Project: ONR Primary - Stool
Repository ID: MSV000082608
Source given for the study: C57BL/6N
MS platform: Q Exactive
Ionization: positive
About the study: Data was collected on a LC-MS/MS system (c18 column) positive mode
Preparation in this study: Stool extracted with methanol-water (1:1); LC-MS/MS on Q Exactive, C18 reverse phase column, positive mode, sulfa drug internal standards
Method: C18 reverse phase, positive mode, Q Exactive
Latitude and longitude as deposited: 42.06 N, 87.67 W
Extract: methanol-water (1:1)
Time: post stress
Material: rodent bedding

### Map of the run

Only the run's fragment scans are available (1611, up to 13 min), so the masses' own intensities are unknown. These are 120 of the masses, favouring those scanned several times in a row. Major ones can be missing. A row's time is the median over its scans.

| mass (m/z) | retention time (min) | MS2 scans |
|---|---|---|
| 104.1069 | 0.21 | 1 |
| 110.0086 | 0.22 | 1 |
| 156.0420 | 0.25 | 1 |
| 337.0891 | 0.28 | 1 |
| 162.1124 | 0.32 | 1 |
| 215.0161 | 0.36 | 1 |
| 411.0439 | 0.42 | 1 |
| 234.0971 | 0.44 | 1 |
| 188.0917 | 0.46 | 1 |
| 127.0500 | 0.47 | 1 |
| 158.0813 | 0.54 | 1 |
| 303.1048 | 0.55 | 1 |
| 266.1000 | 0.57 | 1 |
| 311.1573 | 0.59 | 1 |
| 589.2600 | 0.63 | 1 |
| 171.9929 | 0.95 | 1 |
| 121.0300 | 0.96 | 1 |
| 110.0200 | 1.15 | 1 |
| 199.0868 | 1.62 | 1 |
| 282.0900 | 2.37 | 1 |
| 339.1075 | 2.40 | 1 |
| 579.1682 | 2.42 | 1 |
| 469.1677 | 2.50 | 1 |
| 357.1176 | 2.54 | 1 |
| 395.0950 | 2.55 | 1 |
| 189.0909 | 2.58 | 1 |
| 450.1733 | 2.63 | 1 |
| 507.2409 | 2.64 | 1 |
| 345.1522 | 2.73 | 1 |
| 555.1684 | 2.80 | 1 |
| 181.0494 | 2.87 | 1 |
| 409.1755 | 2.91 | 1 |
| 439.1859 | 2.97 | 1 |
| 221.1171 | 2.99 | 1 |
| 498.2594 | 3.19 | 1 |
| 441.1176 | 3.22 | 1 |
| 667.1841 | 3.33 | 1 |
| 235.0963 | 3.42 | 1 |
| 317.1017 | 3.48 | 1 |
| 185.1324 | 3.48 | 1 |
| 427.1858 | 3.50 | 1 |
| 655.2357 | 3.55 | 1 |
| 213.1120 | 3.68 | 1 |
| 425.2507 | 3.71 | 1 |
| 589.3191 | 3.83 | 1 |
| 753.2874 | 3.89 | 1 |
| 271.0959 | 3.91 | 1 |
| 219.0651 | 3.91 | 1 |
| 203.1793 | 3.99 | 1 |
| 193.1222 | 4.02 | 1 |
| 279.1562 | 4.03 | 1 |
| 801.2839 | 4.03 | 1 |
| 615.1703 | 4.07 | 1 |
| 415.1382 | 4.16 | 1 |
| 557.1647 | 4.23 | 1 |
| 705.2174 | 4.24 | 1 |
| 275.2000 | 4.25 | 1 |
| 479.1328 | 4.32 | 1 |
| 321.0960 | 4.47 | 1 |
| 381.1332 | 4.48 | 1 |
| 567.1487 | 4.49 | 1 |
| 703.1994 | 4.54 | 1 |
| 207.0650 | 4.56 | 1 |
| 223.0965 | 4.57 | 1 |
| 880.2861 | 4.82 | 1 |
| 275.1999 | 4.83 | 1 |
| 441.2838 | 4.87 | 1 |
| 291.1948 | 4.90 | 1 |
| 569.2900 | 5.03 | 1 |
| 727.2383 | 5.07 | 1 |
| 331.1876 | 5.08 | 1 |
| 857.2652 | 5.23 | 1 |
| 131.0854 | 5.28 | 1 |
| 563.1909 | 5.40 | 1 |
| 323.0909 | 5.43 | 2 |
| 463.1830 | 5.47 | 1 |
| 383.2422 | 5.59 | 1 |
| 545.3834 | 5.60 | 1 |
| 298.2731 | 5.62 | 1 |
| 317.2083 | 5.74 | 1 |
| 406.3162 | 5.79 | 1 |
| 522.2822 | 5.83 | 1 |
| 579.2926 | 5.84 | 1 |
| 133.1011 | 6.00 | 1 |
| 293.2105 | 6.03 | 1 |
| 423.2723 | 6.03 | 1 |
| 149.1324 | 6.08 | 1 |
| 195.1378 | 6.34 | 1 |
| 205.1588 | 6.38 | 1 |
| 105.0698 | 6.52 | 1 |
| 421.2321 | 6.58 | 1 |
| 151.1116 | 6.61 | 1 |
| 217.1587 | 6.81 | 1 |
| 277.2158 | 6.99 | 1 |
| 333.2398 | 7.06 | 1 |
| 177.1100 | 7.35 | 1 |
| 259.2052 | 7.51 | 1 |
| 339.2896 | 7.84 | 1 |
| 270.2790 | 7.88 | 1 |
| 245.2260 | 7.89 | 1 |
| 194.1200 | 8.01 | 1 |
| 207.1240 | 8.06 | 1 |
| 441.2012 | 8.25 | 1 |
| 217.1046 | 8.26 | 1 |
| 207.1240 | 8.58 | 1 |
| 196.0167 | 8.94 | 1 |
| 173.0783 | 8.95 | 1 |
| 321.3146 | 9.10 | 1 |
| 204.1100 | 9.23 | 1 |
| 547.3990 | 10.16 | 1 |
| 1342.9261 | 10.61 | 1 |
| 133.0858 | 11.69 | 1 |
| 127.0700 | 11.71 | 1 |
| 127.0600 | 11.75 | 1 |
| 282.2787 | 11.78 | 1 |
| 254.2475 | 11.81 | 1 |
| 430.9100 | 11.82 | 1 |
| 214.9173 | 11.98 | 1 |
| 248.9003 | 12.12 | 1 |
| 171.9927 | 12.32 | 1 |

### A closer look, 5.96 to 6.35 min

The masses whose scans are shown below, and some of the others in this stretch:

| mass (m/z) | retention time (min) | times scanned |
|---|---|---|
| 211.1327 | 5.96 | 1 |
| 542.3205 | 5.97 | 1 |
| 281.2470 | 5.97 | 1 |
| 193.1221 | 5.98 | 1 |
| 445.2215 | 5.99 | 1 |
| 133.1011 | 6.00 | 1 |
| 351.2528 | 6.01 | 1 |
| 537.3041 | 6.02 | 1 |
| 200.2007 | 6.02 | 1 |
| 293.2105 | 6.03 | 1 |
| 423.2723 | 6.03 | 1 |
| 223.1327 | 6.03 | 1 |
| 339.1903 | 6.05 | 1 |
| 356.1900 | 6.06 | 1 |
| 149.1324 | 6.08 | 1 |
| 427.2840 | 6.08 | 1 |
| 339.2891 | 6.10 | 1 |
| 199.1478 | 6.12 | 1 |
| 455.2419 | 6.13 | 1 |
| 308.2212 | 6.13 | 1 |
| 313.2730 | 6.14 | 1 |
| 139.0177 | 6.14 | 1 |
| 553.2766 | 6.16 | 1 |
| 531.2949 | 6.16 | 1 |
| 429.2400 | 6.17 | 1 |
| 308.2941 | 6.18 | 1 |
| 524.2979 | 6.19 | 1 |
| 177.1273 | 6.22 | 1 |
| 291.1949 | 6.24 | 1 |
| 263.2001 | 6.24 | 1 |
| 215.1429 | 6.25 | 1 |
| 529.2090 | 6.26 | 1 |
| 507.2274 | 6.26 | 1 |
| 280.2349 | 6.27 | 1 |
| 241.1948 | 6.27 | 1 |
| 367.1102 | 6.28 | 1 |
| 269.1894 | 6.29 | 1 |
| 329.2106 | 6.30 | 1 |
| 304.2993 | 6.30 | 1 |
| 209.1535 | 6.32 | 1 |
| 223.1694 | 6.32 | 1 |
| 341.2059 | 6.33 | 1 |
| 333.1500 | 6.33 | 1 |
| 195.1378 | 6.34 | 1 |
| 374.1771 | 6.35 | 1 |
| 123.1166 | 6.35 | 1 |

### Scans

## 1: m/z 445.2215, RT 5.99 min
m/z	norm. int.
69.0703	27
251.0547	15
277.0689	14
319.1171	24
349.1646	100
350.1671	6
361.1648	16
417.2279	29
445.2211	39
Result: Mass differences fit CO to 417.2279. Tentative formulas, best first: C25H33O7+, score 0.87. If right, neutral C25H32O7, [M+H]+. Under C25H33O7+: assigned ions: 417.2279 C24H33O6+, 361.1648 C20H25O6+, 349.1646 C19H25O6+, 319.1171 C17H19O6+, 251.0547 C12H11O6+, 69.0703 C5H9+. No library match.

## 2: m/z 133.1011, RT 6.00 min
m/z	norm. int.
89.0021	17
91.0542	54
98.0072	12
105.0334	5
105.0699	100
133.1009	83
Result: Ion formula C10H13+; adduct and structure open. Possibly formed in the source.
Annotated peaks:
133.1009 C10H13+ (precursor)
105.0699 C8H9+ loss of C2H4
91.0542 C7H7+ loss of C3H6

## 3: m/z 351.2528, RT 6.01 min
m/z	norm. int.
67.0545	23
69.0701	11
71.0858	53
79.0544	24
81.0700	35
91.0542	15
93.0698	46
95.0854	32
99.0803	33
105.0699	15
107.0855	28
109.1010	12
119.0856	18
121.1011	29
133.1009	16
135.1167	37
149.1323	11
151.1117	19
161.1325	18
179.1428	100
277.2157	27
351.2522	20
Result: Ion formula C21H35O4+; adduct and structure open.
Annotated peaks:
351.2522 C21H35O4+ (precursor)
277.2157 C18H29O2+ loss of C3H6O2
179.1428 C12H19O+
161.1325 C12H17+
151.1117 C10H15O+
149.1323 C11H17+
135.1167 C10H15+
133.1009 C10H13+
121.1011 C9H13+
119.0856 C9H11+
109.1010 C8H13+
107.0855 C8H11+
105.0699 C8H9+
99.0803 C6H11O+
95.0854 C7H11+
93.0698 C7H9+
91.0542 C7H7+
81.0700 C6H9+
79.0544 C6H7+
71.0858 C5H11+
69.0701 C5H9+
67.0545 C5H7+

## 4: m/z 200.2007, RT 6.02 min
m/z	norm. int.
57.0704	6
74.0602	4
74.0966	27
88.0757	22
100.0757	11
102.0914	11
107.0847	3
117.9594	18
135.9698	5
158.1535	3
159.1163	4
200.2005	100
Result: C12H26NO+; most likely C12H25NO as [M+H]+. No structure assigned. Likely class: Fatty Acyls.
Possible structures for C12H25NO [M+H]+ (probability):
N,N-diethyloctanamide, CCCCCCCC(=O)N(CC)CC, p=9%
Dodecanamide, CCCCCCCCCCCC(N)=O, p=7%
none of these, p=84%
Annotated peaks:
200.2005 C12H26NO+ (precursor)
158.1535 C9H20NO+ loss of C3H6
107.0847 C8H11+
102.0914 C5H12NO+ loss of C7H14
100.0757 C5H10NO+
88.0757 C4H10NO+
74.0966 C4H12N+
74.0602 C3H8NO+
57.0704 C4H9+

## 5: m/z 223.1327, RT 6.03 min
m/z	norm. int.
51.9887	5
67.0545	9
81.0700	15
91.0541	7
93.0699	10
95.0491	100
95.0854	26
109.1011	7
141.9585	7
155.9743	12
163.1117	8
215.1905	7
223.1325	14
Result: Ion formula C13H19O3+; adduct and structure open.
Annotated peaks:
223.1325 C13H19O3+ (precursor)
163.1117 C11H15O+ loss of C2H4O2
109.1011 C8H13+
95.0854 C7H11+
95.0491 C6H7O+
93.0699 C7H9+
91.0541 C7H7+
81.0700 C6H9+
67.0545 C5H7+

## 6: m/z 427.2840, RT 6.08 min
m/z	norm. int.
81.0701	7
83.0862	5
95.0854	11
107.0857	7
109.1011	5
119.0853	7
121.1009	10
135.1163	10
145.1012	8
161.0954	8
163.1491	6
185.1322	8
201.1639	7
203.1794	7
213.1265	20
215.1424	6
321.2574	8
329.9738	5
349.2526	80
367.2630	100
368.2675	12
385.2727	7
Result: Ion formula C27H39O4+; adduct and structure open.
Annotated peaks:
385.2727 C25H37O3+ loss of C2H2O
367.2630 C25H35O2+ loss of C2H4O2
349.2526 C25H33O+ loss of C2H6O3
321.2574 C24H33+
215.1424 C15H19O+
213.1265 C15H17O+
203.1794 C15H23+
201.1639 C15H21+
185.1322 C14H17+
161.0954 C11H13O+
145.1012 C11H13+
135.1163 C10H15+
121.1009 C9H13+
119.0853 C9H11+
109.1011 C8H13+
107.0857 C8H11+
95.0854 C7H11+
83.0862 C6H11+
81.0701 C6H9+

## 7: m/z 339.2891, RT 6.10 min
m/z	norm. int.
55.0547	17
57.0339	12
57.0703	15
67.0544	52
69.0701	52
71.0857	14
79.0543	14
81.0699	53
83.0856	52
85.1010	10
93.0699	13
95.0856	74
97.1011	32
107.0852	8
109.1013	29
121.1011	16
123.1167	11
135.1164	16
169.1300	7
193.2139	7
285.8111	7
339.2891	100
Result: C21H39O3+; most likely C21H40O4 as [M+H-H2O]+. No structure assigned. Likely class: Glycerolipids.
Annotated peaks:
339.2891 C21H39O3+ (precursor)
135.1164 C10H15+
123.1167 C9H15+
121.1011 C9H13+
109.1013 C8H13+
107.0852 C8H11+
97.1011 C7H13+
95.0856 C7H11+
93.0699 C7H9+
85.1010 C6H13+
83.0856 C6H11+
81.0699 C6H9+
79.0543 C6H7+
71.0857 C5H11+
69.0701 C5H9+
67.0544 C5H7+
57.0703 C4H9+
57.0339 C3H5O+
55.0547 C4H7+

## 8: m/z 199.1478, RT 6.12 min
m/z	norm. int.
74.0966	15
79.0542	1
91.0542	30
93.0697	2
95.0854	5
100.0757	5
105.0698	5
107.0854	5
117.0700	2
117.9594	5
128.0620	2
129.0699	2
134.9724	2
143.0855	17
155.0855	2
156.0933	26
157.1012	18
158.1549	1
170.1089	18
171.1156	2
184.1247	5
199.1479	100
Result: Ion formula C15H19+; adduct and structure open.
Annotated peaks:
199.1479 C15H19+ (precursor)
184.1247 C14H16+•
170.1089 C13H14+•
157.1012 C12H13+ loss of C3H6
156.0933 C12H12+•
155.0855 C12H11+ loss of C3H8
143.0855 C11H11+ loss of C4H8
129.0699 C10H9+ loss of C5H10
117.0700 C9H9+ loss of C6H10
107.0854 C8H11+ loss of C7H8
105.0698 C8H9+ loss of C7H10
95.0854 C7H11+
93.0697 C7H9+
91.0542 C7H7+
79.0542 C6H7+

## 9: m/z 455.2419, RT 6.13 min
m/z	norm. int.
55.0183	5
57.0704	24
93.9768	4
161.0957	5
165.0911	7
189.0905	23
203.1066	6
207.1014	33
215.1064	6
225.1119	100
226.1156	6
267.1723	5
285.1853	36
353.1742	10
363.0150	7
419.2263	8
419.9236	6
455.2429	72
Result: Tentative composition C27H35O6+.
Annotated peaks:
455.2429 C27H35O6+ (precursor)
353.1742 C22H25O4+
285.1853 C19H25O2+
225.1119 C12H17O4+
215.1064 C14H15O2+
207.1014 C12H15O3+
203.1066 C13H15O2+
189.0905 C12H13O2+
165.0911 C10H13O2+
161.0957 C11H13O+
57.0704 C4H9+
55.0183 C3H3O+

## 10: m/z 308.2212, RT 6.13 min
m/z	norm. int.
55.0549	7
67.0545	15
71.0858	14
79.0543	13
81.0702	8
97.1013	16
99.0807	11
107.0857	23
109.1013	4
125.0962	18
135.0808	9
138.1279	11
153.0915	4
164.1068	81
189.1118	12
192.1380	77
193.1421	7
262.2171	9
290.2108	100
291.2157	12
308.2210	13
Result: C18H30NO3+; most likely C18H29NO3 as [M+H]+. No structure assigned.
Possible structures for C18H29NO3 [M+H]+ (probability):
CCCCCc1ccc(C(=O)CCCCCCCC(=O)O)[nH]1 (in silico), p=19%
none of these, p=81%
Annotated peaks:
308.2210 C18H30NO3+ (precursor)
290.2108 C18H28NO2+ loss of H2O
262.2171 C17H28NO+ loss of CH2O2
192.1380 C12H18NO+
164.1068 C10H14NO+
153.0915 C9H13O2+
138.1279 C9H16N+
135.0808 C9H11O+
125.0962 C8H13O+
109.1013 C8H13+
107.0857 C8H11+
99.0807 C6H11O+
97.1013 C7H13+
81.0702 C6H9+
79.0543 C6H7+
71.0858 C5H11+
67.0545 C5H7+
55.0549 C4H7+

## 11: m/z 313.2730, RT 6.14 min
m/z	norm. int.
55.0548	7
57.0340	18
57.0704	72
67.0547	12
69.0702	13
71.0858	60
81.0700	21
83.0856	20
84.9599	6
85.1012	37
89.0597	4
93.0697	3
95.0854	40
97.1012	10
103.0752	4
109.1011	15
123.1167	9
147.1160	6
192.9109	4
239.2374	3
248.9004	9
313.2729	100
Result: Ion formula C19H37O3+; adduct and structure open. Likely class: Glycerolipids.
Annotated peaks:
313.2729 C19H37O3+ (precursor)
239.2374 C16H31O+ loss of C3H6O2
147.1160 C11H15+
123.1167 C9H15+
109.1011 C8H13+
103.0752 C5H11O2+
97.1012 C7H13+
95.0854 C7H11+
93.0697 C7H9+
85.1012 C6H13+
83.0856 C6H11+
81.0700 C6H9+
71.0858 C5H11+
69.0702 C5H9+
67.0547 C5H7+
57.0704 C4H9+
57.0340 C3H5O+
55.0548 C4H7+

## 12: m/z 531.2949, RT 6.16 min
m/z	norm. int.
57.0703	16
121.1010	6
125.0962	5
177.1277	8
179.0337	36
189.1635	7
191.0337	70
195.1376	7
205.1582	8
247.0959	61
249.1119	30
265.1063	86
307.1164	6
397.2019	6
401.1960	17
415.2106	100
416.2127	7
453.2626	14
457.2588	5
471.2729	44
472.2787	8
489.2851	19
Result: C30H43O8+; most likely C30H42O8 as [M+H]+. No structure assigned.
Possible structures for C30H42O8 [M+H]+ (probability):
Stemphone D, CC=C(C)C(OC(C)=O)C(C)C1=CC(=O)C2=C(OC3(C)CCC4OC(C(C)(C)O)CC(O)C4(C)C3C2)C1=O, p=8%
CC=C(C)C(OC(C)=O)C(C)C1=C(O)C(=O)C2=C(OC3(C)CCC4OC(C(C)(C)O)CCC4(C)C3C2)C1=O, p=5%
CCC(C)C(OC(C)=O)C(C)C1=CC(=O)C2=C(OC3(C)CCC4OC(C(C)(C)O)CCC4(C)C3C2=O)C1=O (in silico), p=5%
none of these, p=82%
Annotated peaks:
489.2851 C28H41O7+ loss of C2H2O
471.2729 C28H39O6+ loss of C2H4O2
457.2588 C27H37O6+ loss of C3H6O2
453.2626 C28H37O5+ loss of C2H6O3
415.2106 C24H31O6+
401.1960 C23H29O6+
397.2019 C24H29O5+
307.1164 C16H19O6+
265.1063 C14H17O5+
249.1119 C14H17O4+
247.0959 C14H15O4+
205.1582 C14H21O+
195.1376 C12H19O2+
191.0337 C10H7O4+
189.1635 C14H21+
179.0337 C9H7O4+
177.1277 C12H17O+
125.0962 C8H13O+
121.1010 C9H13+
57.0703 C4H9+

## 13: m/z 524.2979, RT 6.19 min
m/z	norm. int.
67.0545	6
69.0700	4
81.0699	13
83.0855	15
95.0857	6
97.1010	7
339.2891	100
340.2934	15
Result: Ion formula C24H47NO9P+; adduct and structure open. Likely class: Glycerophospholipids.
Annotated peaks:
339.2891 C21H39O3+
97.1010 C7H13+
95.0857 C7H11+
83.0855 C6H11+
81.0699 C6H9+
69.0700 C5H9+
67.0545 C5H7+

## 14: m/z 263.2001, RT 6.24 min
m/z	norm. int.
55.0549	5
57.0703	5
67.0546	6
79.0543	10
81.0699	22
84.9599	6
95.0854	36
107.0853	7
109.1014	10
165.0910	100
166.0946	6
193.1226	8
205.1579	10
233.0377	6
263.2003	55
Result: Ion formula C17H27O2+; adduct and structure open.
Possible structures for C17H26O2 [M+H]+ (probability):
2-butyl-2,5,7,8-tetramethyl-3,4-dihydrochromen-6-ol, CCCCC1(C)CCc2c(C)c(O)c(C)c(C)c2O1, p=15%
Cc1c(C)c2c(c(C)c1O)CCC(C)(CC(C)C)O2, p=14%
2,2-dimethyl-4,7-di(propan-2-yl)-3,4-dihydrochromen-6-ol, CC(C)c1cc2c(cc1O)C(C(C)C)CC(C)(C)O2, p=6%
2-tert-butyl-2,5,7,8-tetramethyl-3,4-dihydrochromen-6-ol, Cc1c(C)c2c(c(C)c1O)CCC(C)(C(C)(C)C)O2, p=6%
2,2,5,7,8-pentamethyl-3-propan-2-yl-3,4-dihydrochromen-6-ol, Cc1c(C)c2c(c(C)c1O)CC(C(C)C)C(C)(C)O2, p=3%
none of these, p=56%
Annotated peaks:
263.2003 C17H27O2+ (precursor)
205.1579 C14H21O+ loss of C3H6O
193.1226 C12H17O2+ loss of C5H10
165.0910 C10H13O2+ loss of C7H14
109.1014 C8H13+
107.0853 C8H11+
95.0854 C7H11+
81.0699 C6H9+
79.0543 C6H7+
67.0546 C5H7+
57.0703 C4H9+
55.0549 C4H7+

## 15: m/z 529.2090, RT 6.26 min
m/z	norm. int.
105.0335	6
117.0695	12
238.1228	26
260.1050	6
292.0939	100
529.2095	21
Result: [M+Na]+, C32H30N2O4, O=C(NC(COC(=O)C(Cc1ccccc1)NC(=O)c1ccccc1)Cc1ccccc1)c1ccccc1, Asperphenamate [level 2]. Compound class: Organic acids and derivatives > Carboxylic acids and derivatives.
Annotated peaks:
529.2095 C32H30N2NaO4+ (precursor)
292.0939 C16H15NNaO3+
260.1050 C16H15NNaO+
238.1228 C16H16NO+ (piece *CC(Cc1ccccc1)NC(=O)c1ccccc1)
117.0695 C9H9+
105.0335 C7H5O+ benzoyl

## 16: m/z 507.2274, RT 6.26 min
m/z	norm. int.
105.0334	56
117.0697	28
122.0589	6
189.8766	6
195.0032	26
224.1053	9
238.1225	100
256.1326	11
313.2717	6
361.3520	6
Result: Elutes with scan 15, and the two masses fit one molecule, C32H30N2O4, as [M+Na]+ there and [M+H]+ here. [M+H]+ of Asperphenamate (C32H30N2O4); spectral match. c1ccccc1C(=O)NC(COC(=O)C(Cc1ccccc1)NC(=O)c1ccccc1)Cc1ccccc1.
Annotated peaks:
256.1326 C16H18NO2+
238.1225 C16H16NO+ (piece *CC(Cc1ccccc1)NC(=O)c1ccccc1)
117.0697 C9H9+
105.0334 C7H5O+ benzoyl

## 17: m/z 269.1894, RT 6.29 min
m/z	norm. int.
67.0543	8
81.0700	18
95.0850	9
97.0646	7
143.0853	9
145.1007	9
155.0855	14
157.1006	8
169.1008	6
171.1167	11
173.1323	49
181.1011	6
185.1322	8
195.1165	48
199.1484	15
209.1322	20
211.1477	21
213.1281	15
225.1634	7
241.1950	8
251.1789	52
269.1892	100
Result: Ion formula C19H25O+; adduct and structure open.
Annotated peaks:
269.1892 C19H25O+ (precursor)
251.1789 C19H23+ loss of H2O
241.1950 C18H25+ loss of CO
225.1634 C17H21+ loss of C2H4O
213.1281 C15H17O+ loss of C4H8
211.1477 C16H19+ loss of C3H6O
209.1322 C16H17+ loss of C3H8O
199.1484 C15H19+ loss of C4H6O
195.1165 C15H15+ loss of C4H10O
185.1322 C14H17+ loss of C5H8O
181.1011 C14H13+ loss of C5H12O
173.1323 C13H17+ loss of C6H8O
171.1167 C13H15+ loss of C6H10O
169.1008 C13H13+
157.1006 C12H13+
155.0855 C12H11+
145.1007 C11H13+
143.0853 C11H11+
97.0646 C6H9O+
95.0850 C7H11+
81.0700 C6H9+
67.0543 C5H7+

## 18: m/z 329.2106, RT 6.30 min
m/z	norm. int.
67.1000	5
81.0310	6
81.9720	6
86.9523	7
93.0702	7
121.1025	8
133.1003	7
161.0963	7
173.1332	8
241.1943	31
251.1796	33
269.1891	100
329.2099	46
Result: Ion formula C21H29O3+; adduct and structure open.
Possible structures (probability):
C=C1CC23CC1CCC2C1(C)CCCC(C)(C(=O)OC)C1=CC3=O as [M+H]+, p=13%
COC(=O)C1(C)CCCC2(C)C3=CCC4CC3(C=C4C=O)CCC12 as [M+H]+, p=9%
COC(=O)C1(C)CCCC2(C)C1CCC13CC(C)(CCC12)C(=O)C3=O as [M+H-H2O]+, p=9%
C=C1CC23CCC1CC2C1(C)CCCC(C)(C(=O)OC)C1=CC3=O as [M+H]+, p=6%
CC(=O)OC1CCC2(C)C(=CCC3C4CC(O)C(=O)C4(C)CCC32)C1 as [M+H-H2O]+, p=5%
none of these, p=58%
Annotated peaks:
329.2099 C21H29O3+ (precursor)
269.1891 C19H25O+ loss of C2H4O2
251.1796 C19H23+ loss of C2H6O3
241.1943 C18H25+ loss of C3H4O3
173.1332 C13H17+
161.0963 C11H13O+
133.1003 C10H13+
93.0702 C7H9+

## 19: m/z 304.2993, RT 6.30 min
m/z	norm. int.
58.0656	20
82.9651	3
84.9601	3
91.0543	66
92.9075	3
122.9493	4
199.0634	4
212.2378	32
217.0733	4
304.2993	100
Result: Benzododecinium, CCCCCCCCCCCC[N+](C)(C)Cc1ccccc1 or a close isomer (C21H38N, [M]+).
Annotated peaks:
304.2993 C21H38N+ (precursor)
212.2378 C14H30N+ loss of C7H8
91.0543 C7H7+
58.0656 C3H8N+

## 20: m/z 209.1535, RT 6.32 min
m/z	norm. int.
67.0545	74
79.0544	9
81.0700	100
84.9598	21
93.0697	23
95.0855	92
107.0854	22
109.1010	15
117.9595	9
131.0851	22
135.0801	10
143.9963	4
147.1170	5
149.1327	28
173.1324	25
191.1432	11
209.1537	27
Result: Ion formula C13H21O2+; adduct and structure open.
Annotated peaks:
209.1537 C13H21O2+ (precursor)
191.1432 C13H19O+ loss of H2O
173.1324 C13H17+ loss of 2 H2O
149.1327 C11H17+ loss of C2H4O2
147.1170 C11H15+ loss of C2H6O2
135.0801 C9H11O+ loss of C4H10O
131.0851 C10H11+
109.1010 C8H13+
107.0854 C8H11+
95.0855 C7H11+
93.0697 C7H9+
81.0700 C6H9+
79.0544 C6H7+
67.0545 C5H7+

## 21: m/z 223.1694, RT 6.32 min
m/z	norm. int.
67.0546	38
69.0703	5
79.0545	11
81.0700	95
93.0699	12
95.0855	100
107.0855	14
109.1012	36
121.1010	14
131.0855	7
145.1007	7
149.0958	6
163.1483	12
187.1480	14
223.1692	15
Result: Ion formula C14H23O2+; adduct and structure open.
Annotated peaks:
223.1692 C14H23O2+ (precursor)
187.1480 C14H19+ loss of 2 H2O
163.1483 C12H19+ loss of C2H4O2
149.0958 C10H13O+ loss of C4H10O
145.1007 C11H13+
121.1010 C9H13+
109.1012 C8H13+
107.0855 C8H11+
95.0855 C7H11+
93.0699 C7H9+
81.0700 C6H9+
79.0545 C6H7+
69.0703 C5H9+
67.0546 C5H7+

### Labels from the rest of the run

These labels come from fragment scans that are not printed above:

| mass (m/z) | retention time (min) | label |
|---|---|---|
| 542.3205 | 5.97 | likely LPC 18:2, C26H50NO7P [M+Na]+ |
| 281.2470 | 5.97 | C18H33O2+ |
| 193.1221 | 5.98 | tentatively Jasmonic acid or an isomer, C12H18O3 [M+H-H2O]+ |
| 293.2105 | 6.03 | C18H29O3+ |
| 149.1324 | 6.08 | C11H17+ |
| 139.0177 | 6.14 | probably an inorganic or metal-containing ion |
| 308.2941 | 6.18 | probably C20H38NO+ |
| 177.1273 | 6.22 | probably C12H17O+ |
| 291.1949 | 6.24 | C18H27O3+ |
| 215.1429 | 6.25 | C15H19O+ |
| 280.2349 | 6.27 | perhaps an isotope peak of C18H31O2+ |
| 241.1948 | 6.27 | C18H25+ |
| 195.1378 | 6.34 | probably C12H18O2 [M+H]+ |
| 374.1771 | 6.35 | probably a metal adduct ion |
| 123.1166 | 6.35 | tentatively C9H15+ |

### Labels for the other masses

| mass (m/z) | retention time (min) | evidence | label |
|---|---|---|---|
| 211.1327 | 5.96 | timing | probably [M+H]+ of the molecule that gives 193.1221 (tentatively Jasmonic acid or an isomer) |
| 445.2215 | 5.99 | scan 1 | unknown |
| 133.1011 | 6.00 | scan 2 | C10H13+ |
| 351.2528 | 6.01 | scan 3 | C21H35O4+ |
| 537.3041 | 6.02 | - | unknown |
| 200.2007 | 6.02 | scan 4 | probably C12H25NO [M+H]+ |
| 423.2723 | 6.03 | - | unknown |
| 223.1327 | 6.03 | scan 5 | C13H19O3+ |
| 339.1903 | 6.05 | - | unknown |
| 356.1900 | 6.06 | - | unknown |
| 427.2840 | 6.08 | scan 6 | C27H39O4+ |
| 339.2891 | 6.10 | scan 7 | probably C21H40O4 [M+H-H2O]+ |
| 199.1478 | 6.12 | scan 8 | C15H19+ |
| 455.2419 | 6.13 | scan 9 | tentatively C27H35O6+ |
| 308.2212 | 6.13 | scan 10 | probably C18H29NO3 [M+H]+ |
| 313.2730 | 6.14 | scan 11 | C19H37O3+ |
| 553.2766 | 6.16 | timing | probably [M+Na]+ of the molecule that gives 531.2949 (C30H42O8) |
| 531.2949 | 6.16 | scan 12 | probably C30H42O8 [M+H]+ |
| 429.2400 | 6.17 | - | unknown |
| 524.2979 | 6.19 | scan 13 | C24H47NO9P+ |
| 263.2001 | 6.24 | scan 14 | C17H27O2+ |
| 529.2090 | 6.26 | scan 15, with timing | probably [M+Na]+ of the molecule that gives 507.2274 (putatively Asperphenamate) |
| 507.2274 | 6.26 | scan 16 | putatively Asperphenamate, C32H30N2O4 [M+H]+ |
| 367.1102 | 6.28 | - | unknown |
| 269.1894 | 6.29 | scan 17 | C19H25O+ |
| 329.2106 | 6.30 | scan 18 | C21H29O3+ |
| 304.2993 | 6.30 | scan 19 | Benzododecinium or an isomer, C21H38N [M]+, usually a lab contaminant |
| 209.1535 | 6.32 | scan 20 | C13H21O2+ |
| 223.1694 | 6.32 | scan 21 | C14H23O2+ |
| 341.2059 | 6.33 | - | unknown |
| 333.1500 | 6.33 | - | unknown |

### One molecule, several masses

- At 5.98 min, 2 masses probably come from one molecule, tentatively Jasmonic acid or an isomer (C12H18O3): 193.1221 [M+H-H2O]+ and 211.1327 [M+H]+.
- At 6.16 min, 2 masses probably come from one molecule, C30H42O8: 531.2949 [M+H]+ and 553.2766 [M+Na]+.
- At 6.26 min, 2 masses probably come from one molecule, putatively Asperphenamate (C32H30N2O4): 507.2274 [M+H]+ and 529.2090 [M+Na]+.